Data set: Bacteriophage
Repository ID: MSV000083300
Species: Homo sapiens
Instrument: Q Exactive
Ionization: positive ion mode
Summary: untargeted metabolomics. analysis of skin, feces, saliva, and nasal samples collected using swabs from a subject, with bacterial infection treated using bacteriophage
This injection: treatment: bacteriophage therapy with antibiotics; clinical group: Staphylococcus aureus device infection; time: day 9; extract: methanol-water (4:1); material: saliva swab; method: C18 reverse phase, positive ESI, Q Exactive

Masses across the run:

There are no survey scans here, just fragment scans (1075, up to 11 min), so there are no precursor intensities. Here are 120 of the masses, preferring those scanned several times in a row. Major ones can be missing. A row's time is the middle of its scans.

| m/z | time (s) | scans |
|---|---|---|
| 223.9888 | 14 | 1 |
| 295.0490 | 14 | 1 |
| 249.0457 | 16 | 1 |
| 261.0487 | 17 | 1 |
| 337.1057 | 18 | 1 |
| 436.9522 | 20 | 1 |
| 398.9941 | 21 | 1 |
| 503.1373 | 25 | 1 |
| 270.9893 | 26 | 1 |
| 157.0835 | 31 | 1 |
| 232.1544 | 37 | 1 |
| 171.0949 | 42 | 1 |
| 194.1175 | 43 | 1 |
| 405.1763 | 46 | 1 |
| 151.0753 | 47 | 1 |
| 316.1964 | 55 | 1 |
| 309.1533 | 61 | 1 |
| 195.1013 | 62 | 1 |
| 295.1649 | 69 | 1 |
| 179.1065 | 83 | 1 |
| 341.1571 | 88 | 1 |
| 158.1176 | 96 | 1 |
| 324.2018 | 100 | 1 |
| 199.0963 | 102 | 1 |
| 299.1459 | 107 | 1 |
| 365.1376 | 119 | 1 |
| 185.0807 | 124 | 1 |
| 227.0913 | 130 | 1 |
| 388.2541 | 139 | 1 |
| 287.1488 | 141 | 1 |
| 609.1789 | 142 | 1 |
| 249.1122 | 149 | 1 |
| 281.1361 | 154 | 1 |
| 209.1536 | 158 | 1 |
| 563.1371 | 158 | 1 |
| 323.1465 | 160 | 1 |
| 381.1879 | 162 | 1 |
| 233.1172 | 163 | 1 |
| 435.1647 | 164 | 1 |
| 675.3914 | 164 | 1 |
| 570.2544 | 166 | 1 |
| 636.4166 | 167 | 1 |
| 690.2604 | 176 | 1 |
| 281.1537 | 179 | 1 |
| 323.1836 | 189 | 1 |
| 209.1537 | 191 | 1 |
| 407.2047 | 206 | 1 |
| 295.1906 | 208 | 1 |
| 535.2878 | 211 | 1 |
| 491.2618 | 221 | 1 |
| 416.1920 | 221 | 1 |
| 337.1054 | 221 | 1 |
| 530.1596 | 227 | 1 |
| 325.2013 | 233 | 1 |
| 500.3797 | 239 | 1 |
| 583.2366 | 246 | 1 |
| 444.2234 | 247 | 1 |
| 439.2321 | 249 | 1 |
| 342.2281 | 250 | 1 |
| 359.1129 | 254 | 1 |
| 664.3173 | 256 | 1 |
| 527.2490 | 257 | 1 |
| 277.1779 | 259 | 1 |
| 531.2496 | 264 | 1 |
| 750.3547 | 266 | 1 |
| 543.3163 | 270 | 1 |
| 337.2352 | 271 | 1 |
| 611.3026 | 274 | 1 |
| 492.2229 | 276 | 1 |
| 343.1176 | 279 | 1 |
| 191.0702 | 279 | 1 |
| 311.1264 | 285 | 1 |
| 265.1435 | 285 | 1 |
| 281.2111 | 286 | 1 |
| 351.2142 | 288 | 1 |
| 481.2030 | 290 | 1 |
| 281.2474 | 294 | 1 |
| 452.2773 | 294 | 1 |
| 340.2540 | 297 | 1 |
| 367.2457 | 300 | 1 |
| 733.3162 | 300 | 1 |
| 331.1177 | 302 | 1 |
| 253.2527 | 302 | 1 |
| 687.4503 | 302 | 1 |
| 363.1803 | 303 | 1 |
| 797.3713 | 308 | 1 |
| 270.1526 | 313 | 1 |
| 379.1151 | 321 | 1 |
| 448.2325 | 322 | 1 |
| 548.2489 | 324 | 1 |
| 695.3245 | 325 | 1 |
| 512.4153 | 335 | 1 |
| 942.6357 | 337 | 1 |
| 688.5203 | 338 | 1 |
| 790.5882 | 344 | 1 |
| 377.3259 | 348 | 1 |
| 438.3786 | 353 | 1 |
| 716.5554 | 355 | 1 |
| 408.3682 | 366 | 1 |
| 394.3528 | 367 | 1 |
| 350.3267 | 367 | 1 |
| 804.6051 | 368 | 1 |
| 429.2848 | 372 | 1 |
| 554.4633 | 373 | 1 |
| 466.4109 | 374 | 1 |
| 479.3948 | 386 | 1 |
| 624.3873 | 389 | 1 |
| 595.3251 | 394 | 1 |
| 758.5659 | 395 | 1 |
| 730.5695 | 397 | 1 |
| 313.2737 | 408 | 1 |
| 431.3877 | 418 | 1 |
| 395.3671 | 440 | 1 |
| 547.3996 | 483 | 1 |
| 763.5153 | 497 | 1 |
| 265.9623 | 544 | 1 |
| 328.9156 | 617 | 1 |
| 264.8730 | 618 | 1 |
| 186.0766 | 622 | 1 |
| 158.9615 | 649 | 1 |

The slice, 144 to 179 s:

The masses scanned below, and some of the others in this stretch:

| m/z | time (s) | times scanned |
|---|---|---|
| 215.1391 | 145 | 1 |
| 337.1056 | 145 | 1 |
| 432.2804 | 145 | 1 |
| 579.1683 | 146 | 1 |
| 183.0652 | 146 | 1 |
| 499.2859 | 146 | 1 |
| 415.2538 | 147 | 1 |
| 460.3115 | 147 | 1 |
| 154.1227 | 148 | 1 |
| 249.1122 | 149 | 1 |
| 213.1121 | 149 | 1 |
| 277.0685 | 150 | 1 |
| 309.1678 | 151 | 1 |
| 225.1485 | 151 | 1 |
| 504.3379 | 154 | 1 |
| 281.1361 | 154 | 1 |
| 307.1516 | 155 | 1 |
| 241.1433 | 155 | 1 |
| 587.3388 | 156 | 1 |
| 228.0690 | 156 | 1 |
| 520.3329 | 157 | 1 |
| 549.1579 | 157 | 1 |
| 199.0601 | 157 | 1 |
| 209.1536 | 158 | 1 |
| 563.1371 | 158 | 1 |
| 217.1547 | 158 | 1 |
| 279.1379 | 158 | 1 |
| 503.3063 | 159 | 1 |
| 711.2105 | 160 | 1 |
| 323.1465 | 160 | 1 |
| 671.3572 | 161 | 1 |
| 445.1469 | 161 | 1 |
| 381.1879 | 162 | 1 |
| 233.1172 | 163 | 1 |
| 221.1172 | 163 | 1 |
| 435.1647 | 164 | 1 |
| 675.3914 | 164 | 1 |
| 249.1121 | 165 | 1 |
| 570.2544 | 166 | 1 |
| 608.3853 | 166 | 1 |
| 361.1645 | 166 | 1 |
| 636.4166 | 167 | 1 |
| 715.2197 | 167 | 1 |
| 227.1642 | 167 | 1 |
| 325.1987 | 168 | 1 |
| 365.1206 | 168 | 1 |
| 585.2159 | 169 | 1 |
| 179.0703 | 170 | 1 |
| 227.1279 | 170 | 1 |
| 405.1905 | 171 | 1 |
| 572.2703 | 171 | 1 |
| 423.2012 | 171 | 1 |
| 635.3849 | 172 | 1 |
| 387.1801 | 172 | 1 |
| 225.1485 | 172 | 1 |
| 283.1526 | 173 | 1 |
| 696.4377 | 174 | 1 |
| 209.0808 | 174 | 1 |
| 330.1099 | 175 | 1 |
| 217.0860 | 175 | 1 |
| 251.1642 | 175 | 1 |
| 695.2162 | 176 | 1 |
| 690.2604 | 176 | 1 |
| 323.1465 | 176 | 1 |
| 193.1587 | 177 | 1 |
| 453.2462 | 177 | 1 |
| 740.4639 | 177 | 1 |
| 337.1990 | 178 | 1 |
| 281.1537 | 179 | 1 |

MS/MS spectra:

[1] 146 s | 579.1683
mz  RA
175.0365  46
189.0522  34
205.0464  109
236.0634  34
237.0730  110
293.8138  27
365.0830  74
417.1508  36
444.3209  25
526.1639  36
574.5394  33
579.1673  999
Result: Ion C25H32NaO14+, likely [M+Na]+ of C25H32O14; structure open. Likely class: Tannins.
Chance of each structure for C25H32O14 [M+Na]+:
  COc1cc(C(O)C(O)CO)ccc1OC1OC(COC(=O)c2cc(OC)c(O)c(OC)c2)C(O)C(O)C1O (in silico), p=0.15
  COc1cc(C(=O)OCC2OC(Oc3c(OC)cc(C(O)CO)cc3OC)C(O)C(O)C2O)cc(OC)c1O (in silico), p=0.03
  something else, p=0.82

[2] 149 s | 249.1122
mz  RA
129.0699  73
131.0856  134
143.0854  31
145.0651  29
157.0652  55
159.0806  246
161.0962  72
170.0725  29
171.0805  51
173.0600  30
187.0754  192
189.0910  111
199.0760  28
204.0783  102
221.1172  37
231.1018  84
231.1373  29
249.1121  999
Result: Ion formula C14H17O4+; adduct and structure open.

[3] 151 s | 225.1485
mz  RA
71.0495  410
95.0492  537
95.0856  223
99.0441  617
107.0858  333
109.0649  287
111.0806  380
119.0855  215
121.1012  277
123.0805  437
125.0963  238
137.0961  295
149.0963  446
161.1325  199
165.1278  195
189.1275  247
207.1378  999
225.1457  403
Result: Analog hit: Dihydroactinidiolide | CC1(C)CCCC2(C)OC(=O)C=C12 | [M+H]+ | delta +44.0262 | +C2H4O. That gives C13H20O3 ([M+H]+). The scaffold is a hypothesis.

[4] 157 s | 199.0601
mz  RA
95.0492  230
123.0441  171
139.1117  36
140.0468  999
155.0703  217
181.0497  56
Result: Level 2: Syringic acid | C9H10O5 | [M+H]+ | COc1cc(C(=O)O)cc(OC)c1O

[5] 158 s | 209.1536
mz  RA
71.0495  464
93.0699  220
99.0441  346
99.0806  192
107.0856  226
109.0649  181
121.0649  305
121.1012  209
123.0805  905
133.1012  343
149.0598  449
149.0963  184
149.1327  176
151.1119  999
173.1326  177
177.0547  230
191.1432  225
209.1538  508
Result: Ion formula C13H21O2+; adduct and structure open.

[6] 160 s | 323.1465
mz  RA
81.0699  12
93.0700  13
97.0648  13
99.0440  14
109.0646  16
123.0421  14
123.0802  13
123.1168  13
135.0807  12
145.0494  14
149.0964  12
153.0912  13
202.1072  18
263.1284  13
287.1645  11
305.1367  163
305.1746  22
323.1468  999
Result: Ion C15H24NaO6+, likely [M+Na]+ of C15H24O6; structure open.

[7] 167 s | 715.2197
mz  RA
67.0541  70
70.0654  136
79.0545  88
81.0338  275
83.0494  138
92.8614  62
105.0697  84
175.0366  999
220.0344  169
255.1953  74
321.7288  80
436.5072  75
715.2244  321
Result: Tentative formulas, best first: C41H36N2O8P+ 0.13. By mass alone: 105.0697 C8H9+, 83.0494 C5H7O+, 81.0338 C5H5O+, 79.0545 C6H7+, 70.0654 C4H8N+.

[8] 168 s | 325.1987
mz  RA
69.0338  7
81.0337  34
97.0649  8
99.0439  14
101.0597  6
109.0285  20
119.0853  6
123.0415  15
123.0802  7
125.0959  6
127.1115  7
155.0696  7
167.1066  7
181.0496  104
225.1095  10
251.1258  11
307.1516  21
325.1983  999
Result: Tentative composition C16H30NaO5+. A better scan would help confirm this.

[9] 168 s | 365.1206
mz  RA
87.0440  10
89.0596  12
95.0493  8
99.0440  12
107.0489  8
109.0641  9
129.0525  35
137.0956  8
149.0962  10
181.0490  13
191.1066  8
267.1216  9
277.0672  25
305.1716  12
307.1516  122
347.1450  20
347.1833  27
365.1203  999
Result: Tentative composition C16H22NaO8+.

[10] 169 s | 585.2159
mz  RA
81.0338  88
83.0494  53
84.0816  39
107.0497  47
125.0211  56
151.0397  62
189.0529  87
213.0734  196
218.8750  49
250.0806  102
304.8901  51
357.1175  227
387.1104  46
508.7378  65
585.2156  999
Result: By mass alone: 107.0497 C7H7O+, 83.0494 C5H7O+, 81.0338 C5H5O+.

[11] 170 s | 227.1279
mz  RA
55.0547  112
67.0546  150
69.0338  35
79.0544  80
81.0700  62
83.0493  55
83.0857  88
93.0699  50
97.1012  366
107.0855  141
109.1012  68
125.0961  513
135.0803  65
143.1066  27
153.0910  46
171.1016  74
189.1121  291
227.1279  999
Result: Ion formula C12H19O4+; adduct and structure open. Possibly formed in the source.

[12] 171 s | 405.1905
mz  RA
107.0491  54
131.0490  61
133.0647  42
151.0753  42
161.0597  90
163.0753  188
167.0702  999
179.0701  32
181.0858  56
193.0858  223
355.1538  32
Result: Ion formula C22H29O7+; adduct and structure open.

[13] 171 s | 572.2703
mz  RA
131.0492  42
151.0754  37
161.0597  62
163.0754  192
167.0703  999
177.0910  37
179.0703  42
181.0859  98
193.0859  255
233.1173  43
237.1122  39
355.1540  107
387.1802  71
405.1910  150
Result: Tentatively Ssioriside, COc1cc(CC(CO)C(COC2OCC(O)C(O)C2O)Cc2cc(OC)c(O)c(OC)c2)cc(OC)c1O or a related isomer (C27H38O12, [M+NH4]+).

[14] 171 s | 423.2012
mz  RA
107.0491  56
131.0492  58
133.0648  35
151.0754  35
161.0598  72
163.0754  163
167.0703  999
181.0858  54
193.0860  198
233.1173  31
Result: Tentatively 5,5'-Dimethoxysecoisolariciresinol, COc1cc(CC(CO)C(CO)Cc2cc(OC)c(O)c(OC)c2)cc(OC)c1O (C22H30O8, [M+H]+).
Chance of each structure for C22H30O8 [M+H]+:
  5,5'-Dimethoxysecoisolariciresinol, COc1cc(CC(CO)C(CO)Cc2cc(OC)c(O)c(OC)c2)cc(OC)c1O, p=0.56
  COc1cc(CC(O)C(O)CC(O)CCc2cc(OC)c(O)c(OC)c2)ccc1O, p=0.04
  something else, p=0.40

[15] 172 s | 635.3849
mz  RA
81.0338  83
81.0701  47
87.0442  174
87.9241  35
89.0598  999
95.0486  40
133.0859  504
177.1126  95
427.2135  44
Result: [M+H]+ of C28H58O15, probably HO-PEG14-OH, OCCOCCOCCOCCOCCOCCOCCOCCOCCOCCOCCOCCOCCOCCO. Likely class: Organooxygen compounds.
Chance of each structure for C28H58O15 [M+H]+:
  HO-PEG14-OH, OCCOCCOCCOCCOCCOCCOCCOCCOCCOCCOCCOCCOCCOCCO, p=0.82
  something else, p=0.18

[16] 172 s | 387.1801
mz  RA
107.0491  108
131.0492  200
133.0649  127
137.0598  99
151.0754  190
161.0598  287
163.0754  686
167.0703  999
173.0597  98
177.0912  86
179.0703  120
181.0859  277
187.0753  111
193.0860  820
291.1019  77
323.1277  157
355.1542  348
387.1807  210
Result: Comes out with scan 14, and the two masses fit one molecule, C22H30O8, as [M+H]+ there and [M+H-2H2O]+ here. That would make the ion C22H27O6+.

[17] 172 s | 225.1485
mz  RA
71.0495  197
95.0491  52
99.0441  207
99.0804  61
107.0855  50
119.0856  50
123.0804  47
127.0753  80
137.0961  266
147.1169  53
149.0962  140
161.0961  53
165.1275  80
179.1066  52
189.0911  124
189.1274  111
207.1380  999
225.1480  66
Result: Ion C13H21O3+, likely [M+H]+ of C13H20O3; structure open.

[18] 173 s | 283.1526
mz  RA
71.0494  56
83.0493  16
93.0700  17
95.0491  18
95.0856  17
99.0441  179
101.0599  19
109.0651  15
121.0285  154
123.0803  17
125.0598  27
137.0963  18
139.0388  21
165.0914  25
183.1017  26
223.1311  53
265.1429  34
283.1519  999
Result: Neutral losses: H2O to 265.1429, C2H4O2 to 223.1311. By mass alone: 165.0914 C10H13O2+, 139.0388 C7H7O3+, 125.0598 C7H9O2+, 99.0441 C5H7O2+, 71.0494 C4H7O+.

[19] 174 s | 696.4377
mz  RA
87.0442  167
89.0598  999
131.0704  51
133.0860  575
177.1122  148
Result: [M+NH4]+ of C30H62O16, probably HO-PEG15-OH, OCCOCCOCCOCCOCCOCCOCCOCCOCCOCCOCCOCCOCCOCCOCCO.
Chance of each structure for C30H62O16 [M+NH4]+:
  HO-PEG15-OH, OCCOCCOCCOCCOCCOCCOCCOCCOCCOCCOCCOCCOCCOCCOCCO, p=0.89
  something else, p=0.11

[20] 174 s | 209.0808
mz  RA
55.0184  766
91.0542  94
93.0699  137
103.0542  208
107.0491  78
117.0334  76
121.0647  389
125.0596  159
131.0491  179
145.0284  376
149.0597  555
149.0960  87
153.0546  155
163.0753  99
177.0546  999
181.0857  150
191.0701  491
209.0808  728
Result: Formula C11H12O4, ion [M+H]+. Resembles Sinapaldehyde (COc1cc(C=CC=O)cc(OC)c1O) but not peak for peak; possibly an isomer.

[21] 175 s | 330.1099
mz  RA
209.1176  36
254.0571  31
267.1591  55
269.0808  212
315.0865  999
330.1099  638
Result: Reads as metal adduct ion.

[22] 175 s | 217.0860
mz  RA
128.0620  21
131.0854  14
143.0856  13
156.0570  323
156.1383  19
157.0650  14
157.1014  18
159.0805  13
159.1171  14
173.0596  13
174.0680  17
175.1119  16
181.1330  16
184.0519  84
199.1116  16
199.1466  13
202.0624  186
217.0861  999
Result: Ion formula C13H13O3+; adduct and structure open.

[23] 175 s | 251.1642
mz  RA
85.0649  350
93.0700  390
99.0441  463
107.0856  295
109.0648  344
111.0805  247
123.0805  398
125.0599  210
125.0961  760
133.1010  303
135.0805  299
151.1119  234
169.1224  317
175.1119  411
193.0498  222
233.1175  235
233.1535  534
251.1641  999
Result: Ion formula C15H23O3+; adduct and structure open.

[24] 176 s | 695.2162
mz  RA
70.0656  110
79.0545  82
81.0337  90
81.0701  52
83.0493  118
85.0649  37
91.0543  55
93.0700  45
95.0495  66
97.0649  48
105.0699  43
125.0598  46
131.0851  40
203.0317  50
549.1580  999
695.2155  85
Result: Neutral losses: C6H10O4 to 549.1580. By mass alone: 95.0495 C6H7O+, 83.0493 C5H7O+, 81.0337 C5H5O+, 79.0545 C6H7+, 70.0656 C4H8N+.

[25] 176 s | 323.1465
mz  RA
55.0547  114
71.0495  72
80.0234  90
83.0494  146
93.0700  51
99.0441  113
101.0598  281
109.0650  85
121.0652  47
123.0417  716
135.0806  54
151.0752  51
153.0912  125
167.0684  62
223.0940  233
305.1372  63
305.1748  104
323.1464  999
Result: Ion C15H24NaO6+, likely [M+Na]+ of C15H24O6; structure open.

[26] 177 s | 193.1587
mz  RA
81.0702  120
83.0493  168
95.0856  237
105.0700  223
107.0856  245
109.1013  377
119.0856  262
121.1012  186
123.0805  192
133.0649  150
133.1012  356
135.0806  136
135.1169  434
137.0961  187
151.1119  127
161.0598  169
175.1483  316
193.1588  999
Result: Ion formula C13H21O+; adduct and structure open.
Chance of each structure for C13H20O [M+H]+:
  Ionone, CC(=O)C=CC1C(C)=CCCC1(C)C, p=0.19
  something else, p=0.81

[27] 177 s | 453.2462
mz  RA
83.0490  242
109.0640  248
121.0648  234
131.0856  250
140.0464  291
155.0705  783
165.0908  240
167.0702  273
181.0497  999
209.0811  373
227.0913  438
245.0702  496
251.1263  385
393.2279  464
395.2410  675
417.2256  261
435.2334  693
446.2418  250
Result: Neutral losses: 2 H2O to 417.2256. By mass alone: 155.0705 C8H11O3+, 131.0856 C10H11+, 121.0648 C8H9O+, 83.0490 C5H7O+.

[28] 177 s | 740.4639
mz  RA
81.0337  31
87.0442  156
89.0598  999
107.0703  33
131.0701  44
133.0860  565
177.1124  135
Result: [M+NH4]+ of C32H66O17, probably HO-PEG16-OH, OCCOCCOCCOCCOCCOCCOCCOCCOCCOCCOCCOCCOCCOCCOCCOCCO.
Chance of each structure for C32H66O17 [M+NH4]+:
  HO-PEG16-OH, OCCOCCOCCOCCOCCOCCOCCOCCOCCOCCOCCOCCOCCOCCOCCOCCO, p=0.83
  something else, p=0.17

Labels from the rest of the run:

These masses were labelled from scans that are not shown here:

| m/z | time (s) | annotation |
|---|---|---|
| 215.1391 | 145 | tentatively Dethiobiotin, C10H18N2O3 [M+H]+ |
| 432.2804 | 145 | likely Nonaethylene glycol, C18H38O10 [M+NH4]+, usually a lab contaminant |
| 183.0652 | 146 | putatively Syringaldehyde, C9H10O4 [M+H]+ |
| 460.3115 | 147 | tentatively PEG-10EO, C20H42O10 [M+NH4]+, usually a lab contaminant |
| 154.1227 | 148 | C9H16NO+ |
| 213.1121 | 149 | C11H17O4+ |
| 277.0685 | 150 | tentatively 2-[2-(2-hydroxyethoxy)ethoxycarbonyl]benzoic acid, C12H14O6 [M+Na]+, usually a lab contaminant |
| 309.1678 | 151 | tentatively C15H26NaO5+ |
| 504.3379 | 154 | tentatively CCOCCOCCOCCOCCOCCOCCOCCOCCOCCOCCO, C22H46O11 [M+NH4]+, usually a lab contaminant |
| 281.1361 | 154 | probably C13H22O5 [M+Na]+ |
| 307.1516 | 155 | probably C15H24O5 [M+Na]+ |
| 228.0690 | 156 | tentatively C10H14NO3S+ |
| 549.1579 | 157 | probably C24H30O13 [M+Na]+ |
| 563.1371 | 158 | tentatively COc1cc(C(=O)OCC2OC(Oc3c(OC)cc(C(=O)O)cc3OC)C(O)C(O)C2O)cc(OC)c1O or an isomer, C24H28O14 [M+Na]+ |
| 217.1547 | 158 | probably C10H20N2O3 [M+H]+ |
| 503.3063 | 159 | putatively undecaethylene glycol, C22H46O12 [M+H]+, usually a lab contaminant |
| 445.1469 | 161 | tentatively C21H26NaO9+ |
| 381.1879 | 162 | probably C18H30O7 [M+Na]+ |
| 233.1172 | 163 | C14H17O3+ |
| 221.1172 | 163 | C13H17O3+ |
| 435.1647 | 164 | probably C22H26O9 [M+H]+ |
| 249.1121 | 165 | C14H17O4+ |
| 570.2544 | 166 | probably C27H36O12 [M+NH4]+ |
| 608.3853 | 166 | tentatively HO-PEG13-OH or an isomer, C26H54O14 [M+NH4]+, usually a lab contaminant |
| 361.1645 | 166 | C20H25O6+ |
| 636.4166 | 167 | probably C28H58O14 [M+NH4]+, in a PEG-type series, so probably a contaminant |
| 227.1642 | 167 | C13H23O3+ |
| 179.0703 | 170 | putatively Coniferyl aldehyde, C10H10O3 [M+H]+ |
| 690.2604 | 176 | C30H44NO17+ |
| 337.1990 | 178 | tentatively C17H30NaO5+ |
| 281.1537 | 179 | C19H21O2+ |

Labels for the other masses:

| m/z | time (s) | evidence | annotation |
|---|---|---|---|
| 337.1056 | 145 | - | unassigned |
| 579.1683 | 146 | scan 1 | probably C25H32O14 [M+Na]+ |
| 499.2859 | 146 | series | likely an ethoxylated polymer, one of a series with steps of C2H4O |
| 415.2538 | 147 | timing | probably [M+H]+ of the molecule that gives 432.2804 (likely Nonaethylene glycol), usually a lab contaminant |
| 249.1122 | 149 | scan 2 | C14H17O4+ |
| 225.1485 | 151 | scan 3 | probably C13H20O3 [M+H]+ |
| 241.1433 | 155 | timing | probably [M+H-H2O]+ of the molecule that gives 281.1361 (C13H22O5) |
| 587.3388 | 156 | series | likely an ethoxylated polymer, one of a series with steps of C2H4O |
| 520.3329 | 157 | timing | probably [M+NH4]+ of the molecule that gives 503.3063 (putatively undecaethylene glycol), usually a lab contaminant |
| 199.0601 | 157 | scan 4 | putatively Syringic acid, C9H10O5 [M+H]+ |
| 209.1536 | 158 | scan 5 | C13H21O2+ |
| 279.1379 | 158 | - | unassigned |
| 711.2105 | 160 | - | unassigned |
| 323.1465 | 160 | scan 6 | probably C15H24O6 [M+Na]+ |
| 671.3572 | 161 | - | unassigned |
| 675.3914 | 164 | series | likely an ethoxylated polymer, one of a series with steps of C2H4O |
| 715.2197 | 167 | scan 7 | unassigned |
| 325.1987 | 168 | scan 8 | tentatively C16H30NaO5+ |
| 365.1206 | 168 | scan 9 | tentatively C16H22NaO8+ |
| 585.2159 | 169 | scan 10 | unassigned |
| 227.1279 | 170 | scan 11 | C12H19O4+ |
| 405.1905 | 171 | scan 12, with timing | probably [M+H-H2O]+ of the molecule that gives 423.2012 (tentatively 5,5'-Dimethoxysecoisolariciresinol) |
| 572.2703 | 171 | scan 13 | tentatively Ssioriside or an isomer, C27H38O12 [M+NH4]+ |
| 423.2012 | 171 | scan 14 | tentatively 5,5'-Dimethoxysecoisolariciresinol, C22H30O8 [M+H]+ |
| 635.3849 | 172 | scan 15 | likely HO-PEG14-OH, C28H58O15 [M+H]+, usually a lab contaminant |
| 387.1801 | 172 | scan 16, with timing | probably [M+H-2H2O]+ of the molecule that gives 423.2012 (tentatively 5,5'-Dimethoxysecoisolariciresinol) |
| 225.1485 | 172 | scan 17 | probably C13H20O3 [M+H]+ |
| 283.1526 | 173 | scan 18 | unassigned |
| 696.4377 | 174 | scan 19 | likely HO-PEG15-OH, C30H62O16 [M+NH4]+, usually a lab contaminant |
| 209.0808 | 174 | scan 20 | tentatively Sinapaldehyde or an isomer, C11H12O4 [M+H]+ |
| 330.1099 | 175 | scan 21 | probably a metal adduct ion |
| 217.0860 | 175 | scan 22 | C13H13O3+ |
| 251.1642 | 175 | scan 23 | C15H23O3+ |
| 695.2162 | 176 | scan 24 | unassigned |
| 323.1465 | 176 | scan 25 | probably C15H24O6 [M+Na]+ |
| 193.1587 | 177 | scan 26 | C13H21O+ |
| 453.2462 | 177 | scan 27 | unassigned |
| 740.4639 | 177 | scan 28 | likely HO-PEG16-OH, C32H66O17 [M+NH4]+, usually a lab contaminant |

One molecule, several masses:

- At 145 s, 2 masses probably come from one molecule, likely Nonaethylene glycol (C18H38O10), usually a lab contaminant: 432.2804 [M+NH4]+ and 415.2538 [M+H]+.
- At 154 s, 2 masses probably come from one molecule, C13H22O5: 281.1361 [M+Na]+ and 241.1433 [M+H-H2O]+.
- At 159 s, 2 masses probably come from one molecule, putatively undecaethylene glycol (C22H46O12), usually a lab contaminant: 503.3063 [M+H]+ and 520.3329 [M+NH4]+.
- At 171 s, 3 masses probably come from one molecule, tentatively 5,5'-Dimethoxysecoisolariciresinol (C22H30O8): 423.2012 [M+H]+, 405.1905 [M+H-H2O]+ and 387.1801 [M+H-2H2O]+.